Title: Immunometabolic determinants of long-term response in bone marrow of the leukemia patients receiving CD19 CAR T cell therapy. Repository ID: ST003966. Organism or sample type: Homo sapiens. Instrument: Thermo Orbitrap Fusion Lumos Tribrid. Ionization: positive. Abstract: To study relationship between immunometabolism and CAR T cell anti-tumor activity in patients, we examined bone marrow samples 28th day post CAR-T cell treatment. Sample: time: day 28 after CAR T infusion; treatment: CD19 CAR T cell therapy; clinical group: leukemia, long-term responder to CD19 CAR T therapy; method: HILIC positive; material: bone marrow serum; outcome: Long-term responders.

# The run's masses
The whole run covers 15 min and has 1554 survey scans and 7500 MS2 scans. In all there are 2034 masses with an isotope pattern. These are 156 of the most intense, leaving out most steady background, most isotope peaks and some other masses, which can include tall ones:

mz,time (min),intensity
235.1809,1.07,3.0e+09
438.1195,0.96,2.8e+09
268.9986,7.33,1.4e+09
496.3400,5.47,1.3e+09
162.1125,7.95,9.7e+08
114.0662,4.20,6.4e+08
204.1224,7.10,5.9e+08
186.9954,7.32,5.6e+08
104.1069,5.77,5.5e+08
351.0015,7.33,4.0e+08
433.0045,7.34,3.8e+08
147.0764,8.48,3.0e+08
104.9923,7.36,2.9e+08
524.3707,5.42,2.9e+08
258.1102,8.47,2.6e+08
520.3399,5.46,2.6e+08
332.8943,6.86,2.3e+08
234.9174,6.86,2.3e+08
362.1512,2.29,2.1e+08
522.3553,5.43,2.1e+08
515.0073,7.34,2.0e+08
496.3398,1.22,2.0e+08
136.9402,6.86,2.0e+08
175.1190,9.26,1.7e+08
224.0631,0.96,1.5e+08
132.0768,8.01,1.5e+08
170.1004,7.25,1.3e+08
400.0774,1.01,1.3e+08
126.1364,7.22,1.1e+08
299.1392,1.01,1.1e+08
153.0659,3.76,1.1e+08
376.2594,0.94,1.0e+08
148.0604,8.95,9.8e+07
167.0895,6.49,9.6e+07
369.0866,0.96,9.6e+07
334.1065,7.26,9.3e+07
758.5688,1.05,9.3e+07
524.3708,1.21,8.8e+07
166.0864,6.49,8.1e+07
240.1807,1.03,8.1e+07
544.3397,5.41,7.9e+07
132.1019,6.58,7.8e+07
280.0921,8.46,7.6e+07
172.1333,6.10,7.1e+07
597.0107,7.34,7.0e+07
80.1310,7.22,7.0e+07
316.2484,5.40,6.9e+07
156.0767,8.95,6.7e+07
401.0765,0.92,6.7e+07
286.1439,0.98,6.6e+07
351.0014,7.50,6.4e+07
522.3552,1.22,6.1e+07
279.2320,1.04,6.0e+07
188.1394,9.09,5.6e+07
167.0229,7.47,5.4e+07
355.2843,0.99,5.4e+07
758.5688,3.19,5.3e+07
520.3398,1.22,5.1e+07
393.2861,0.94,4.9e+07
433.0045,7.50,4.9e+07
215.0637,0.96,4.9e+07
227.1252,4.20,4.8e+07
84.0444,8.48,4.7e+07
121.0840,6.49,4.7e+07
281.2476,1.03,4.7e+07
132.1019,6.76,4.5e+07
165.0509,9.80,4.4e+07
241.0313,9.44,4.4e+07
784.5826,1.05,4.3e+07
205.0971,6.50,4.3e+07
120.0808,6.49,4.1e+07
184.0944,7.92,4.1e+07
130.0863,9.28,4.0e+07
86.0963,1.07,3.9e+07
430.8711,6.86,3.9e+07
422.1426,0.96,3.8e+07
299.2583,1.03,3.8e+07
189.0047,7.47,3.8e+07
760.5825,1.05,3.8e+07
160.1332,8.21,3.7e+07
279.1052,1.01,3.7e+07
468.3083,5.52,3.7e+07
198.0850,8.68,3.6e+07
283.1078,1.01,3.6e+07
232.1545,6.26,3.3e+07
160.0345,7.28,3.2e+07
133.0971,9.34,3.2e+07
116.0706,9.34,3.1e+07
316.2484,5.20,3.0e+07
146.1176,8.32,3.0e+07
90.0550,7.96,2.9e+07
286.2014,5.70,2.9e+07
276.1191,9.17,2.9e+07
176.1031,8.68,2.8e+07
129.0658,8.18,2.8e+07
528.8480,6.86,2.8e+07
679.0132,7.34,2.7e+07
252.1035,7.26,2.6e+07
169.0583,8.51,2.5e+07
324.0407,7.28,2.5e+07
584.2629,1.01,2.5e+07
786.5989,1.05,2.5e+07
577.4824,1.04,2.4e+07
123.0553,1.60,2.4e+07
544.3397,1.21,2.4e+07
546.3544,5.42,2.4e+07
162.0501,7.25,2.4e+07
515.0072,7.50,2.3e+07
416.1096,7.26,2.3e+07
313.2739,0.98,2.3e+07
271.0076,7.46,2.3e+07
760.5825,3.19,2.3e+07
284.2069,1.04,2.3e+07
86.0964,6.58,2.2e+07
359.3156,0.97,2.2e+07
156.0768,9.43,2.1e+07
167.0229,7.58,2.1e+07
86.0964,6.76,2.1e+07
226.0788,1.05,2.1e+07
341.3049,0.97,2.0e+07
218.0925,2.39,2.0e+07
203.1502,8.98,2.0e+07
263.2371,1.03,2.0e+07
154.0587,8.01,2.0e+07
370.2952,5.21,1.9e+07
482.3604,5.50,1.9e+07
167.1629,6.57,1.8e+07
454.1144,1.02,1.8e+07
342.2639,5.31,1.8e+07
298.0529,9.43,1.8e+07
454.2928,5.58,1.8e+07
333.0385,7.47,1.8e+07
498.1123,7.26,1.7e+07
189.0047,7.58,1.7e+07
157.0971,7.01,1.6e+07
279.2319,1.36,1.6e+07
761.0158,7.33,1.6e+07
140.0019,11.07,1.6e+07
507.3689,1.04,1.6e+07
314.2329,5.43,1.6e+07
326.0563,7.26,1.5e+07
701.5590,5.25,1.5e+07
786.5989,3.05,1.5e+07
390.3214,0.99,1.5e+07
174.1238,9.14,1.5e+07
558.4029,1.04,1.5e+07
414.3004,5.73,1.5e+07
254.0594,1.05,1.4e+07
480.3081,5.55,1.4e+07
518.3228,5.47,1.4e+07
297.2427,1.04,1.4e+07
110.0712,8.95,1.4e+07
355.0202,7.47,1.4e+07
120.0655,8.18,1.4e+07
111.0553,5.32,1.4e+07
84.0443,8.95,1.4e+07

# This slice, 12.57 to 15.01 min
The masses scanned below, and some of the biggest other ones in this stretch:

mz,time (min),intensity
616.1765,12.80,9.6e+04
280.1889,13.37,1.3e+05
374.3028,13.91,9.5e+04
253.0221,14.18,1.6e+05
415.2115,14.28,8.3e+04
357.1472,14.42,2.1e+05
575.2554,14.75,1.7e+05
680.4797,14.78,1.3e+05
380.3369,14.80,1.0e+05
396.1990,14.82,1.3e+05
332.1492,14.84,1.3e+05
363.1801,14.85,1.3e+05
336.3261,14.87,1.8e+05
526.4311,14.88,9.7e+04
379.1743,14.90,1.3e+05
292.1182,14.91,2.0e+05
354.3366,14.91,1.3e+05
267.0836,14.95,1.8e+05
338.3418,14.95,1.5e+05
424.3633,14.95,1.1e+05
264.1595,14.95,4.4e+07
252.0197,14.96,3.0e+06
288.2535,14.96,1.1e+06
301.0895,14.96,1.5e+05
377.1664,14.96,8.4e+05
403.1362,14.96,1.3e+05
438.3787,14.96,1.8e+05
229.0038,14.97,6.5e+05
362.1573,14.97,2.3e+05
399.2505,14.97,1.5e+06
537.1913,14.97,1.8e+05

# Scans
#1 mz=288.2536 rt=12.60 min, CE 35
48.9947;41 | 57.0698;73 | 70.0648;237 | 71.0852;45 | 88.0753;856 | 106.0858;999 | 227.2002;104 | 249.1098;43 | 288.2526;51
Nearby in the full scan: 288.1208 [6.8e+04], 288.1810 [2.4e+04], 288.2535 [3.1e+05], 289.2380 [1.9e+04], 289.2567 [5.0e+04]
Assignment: C16H33NO3, seen as [M+H]+. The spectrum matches Lauryl diethanolamide, CCCCCCCCCCCC(=O)N(CCO)CCO (MSI level 2). The spectrum does not place double bonds or branches.
Peak formulas, by exact mass: 57.0698: C4H9+ | 70.0648: C4H8N+ | 71.0852: C5H11+ | 88.0753: C4H10NO+ | 106.0858: C4H12NO2+ | 227.2002: C14H27O2+ (C2H7NO lost) | 288.2526: precursor

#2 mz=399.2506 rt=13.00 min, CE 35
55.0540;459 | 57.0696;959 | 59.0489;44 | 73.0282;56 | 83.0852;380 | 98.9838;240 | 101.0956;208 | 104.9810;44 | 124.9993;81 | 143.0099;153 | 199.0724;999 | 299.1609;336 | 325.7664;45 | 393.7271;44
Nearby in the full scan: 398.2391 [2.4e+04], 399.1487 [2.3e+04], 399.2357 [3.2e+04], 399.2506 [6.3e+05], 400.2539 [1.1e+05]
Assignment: [M+H]+ of C18H39O7P: Tri(butoxyethyl)phosphate, CCCCOCCOP(=O)(OCCOCCCC)OCCOCCCC, or an isomer much like it. Estimated probability 0.95. Class: Organic phosphoric acids and derivatives.
Peak formulas, by exact mass: 55.0540: C4H7+ | 57.0696: C4H9+ | 59.0489: C3H7O+ | 73.0282: C3H5O2+ | 83.0852: C6H11+ | 98.9838: H4O4P+ | 101.0956: C6H13O+ | 124.9993: C2H6O4P+ | 143.0099: C2H8O5P+ | 199.0724: C6H16O5P+ | 299.1609: C12H28O6P+
Ranked candidates for C18H39O7P [M+H]+: Tri(butoxyethyl)phosphate, CCCCOCCOP(=O)(OCCOCCCC)OCCOCCCC (0.48) | other (0.52)

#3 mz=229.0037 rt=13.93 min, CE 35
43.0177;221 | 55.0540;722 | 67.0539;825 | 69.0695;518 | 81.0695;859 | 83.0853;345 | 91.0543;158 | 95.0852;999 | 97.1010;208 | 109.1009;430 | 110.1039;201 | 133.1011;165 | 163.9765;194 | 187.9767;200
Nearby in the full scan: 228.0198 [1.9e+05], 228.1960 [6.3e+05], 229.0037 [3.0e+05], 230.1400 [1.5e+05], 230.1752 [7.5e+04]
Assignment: No confident formula. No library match.

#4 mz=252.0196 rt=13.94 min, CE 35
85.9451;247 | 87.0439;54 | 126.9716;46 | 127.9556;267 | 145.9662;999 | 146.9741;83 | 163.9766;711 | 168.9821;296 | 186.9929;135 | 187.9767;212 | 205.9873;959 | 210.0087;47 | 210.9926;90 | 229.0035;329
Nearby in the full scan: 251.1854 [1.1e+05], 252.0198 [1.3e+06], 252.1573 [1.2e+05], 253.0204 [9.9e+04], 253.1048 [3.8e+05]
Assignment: Reads as inorganic or metal-containing ion. Estimated probability 0.80.

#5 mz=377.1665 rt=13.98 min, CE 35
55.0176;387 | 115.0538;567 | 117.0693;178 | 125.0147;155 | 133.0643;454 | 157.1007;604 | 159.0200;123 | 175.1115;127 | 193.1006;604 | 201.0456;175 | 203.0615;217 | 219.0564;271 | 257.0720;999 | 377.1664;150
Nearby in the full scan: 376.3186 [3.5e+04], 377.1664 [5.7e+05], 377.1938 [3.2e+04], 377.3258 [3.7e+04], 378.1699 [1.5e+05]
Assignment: Best ion formula, uncertain: C24H26O2P+.

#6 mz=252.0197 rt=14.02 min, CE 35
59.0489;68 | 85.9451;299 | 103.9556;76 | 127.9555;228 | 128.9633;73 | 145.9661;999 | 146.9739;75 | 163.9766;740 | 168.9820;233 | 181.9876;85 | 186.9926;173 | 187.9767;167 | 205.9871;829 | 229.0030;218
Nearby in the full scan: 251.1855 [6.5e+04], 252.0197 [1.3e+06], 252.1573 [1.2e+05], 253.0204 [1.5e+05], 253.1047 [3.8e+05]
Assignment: Reads as inorganic or metal-containing ion. Estimated probability 0.80.

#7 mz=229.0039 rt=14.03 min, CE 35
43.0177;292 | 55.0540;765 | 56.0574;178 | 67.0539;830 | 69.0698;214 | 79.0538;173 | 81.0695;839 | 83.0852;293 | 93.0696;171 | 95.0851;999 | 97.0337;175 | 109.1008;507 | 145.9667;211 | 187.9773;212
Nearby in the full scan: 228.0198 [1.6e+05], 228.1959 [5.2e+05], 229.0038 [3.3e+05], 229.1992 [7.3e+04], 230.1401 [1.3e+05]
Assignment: No confident formula. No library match.

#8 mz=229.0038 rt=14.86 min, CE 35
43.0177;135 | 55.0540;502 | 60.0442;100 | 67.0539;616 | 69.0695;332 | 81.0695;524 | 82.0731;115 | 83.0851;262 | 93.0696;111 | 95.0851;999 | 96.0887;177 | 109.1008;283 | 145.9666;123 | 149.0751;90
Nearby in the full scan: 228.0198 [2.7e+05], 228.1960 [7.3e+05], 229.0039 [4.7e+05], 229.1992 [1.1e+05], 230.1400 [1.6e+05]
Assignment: No confident formula. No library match.

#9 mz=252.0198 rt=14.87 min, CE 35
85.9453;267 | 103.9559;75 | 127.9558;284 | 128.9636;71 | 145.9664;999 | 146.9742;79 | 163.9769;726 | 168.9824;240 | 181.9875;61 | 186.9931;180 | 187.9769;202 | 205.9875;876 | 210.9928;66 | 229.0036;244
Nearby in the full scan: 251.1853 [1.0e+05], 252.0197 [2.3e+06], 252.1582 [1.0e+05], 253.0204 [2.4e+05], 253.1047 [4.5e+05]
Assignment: Reads as inorganic or metal-containing ion. Estimated probability 0.80.

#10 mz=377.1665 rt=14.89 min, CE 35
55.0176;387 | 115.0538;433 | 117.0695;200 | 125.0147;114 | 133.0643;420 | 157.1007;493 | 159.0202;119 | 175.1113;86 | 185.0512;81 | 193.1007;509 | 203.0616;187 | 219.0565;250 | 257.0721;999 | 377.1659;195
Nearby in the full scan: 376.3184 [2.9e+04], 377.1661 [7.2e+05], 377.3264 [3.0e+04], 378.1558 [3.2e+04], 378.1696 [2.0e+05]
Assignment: Best ion formula, uncertain: C24H26O2P+.

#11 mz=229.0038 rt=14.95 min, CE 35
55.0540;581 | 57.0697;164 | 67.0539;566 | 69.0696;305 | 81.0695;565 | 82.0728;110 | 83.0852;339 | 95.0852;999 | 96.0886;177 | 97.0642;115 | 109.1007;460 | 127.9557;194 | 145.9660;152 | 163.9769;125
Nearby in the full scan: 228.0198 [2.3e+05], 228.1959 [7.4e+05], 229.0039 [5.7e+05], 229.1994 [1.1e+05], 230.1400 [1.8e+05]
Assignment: No confident formula. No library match.

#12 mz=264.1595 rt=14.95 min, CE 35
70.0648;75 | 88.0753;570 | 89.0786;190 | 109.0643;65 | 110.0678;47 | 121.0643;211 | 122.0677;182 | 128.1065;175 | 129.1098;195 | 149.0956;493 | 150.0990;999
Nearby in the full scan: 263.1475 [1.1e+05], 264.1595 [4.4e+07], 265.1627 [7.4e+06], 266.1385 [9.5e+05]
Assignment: Ion C15H22NO3+, likely [M+H]+ of C15H21NO3; structure open. Much of the strong signal is not assigned to this ion.

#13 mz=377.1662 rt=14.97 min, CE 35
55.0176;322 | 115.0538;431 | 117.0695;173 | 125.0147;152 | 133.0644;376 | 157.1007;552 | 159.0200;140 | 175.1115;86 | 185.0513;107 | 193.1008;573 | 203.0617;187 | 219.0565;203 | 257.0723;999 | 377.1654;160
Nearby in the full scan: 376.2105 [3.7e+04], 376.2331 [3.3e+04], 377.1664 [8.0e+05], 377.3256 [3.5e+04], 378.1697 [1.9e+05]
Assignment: Best ion formula, uncertain: C24H26O2P+.

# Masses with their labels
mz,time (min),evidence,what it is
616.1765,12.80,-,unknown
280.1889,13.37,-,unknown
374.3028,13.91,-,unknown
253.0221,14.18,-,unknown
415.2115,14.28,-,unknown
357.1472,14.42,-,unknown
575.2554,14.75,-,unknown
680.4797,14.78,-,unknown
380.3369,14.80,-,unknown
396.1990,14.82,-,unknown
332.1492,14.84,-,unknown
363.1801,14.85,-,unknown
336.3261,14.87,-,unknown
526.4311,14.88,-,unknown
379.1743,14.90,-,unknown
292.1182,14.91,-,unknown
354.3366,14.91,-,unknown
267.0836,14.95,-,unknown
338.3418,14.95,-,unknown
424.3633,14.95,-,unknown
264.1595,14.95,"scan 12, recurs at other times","probably C15H21NO3 [M+H]+ (the spectrum may be mixed) (perhaps background, or a peak's tail)"
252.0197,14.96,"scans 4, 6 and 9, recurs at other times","probably an inorganic or metal-containing ion (perhaps background, or a peak's tail)"
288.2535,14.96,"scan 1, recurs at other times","putatively Lauryl diethanolamide or an isomer, C16H33NO3 [M+H]+, usually a lab contaminant (perhaps background, or a peak's tail)"
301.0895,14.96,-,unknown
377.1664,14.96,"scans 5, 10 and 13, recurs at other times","tentatively C24H26O2P+ (perhaps background, or a peak's tail)"
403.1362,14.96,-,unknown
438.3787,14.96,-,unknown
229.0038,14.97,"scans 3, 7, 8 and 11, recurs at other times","unknown (perhaps background, or a peak's tail)"
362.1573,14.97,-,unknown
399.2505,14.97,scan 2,"Tri(butoxyethyl)phosphate or an isomer, C18H39O7P [M+H]+, usually a lab contaminant"
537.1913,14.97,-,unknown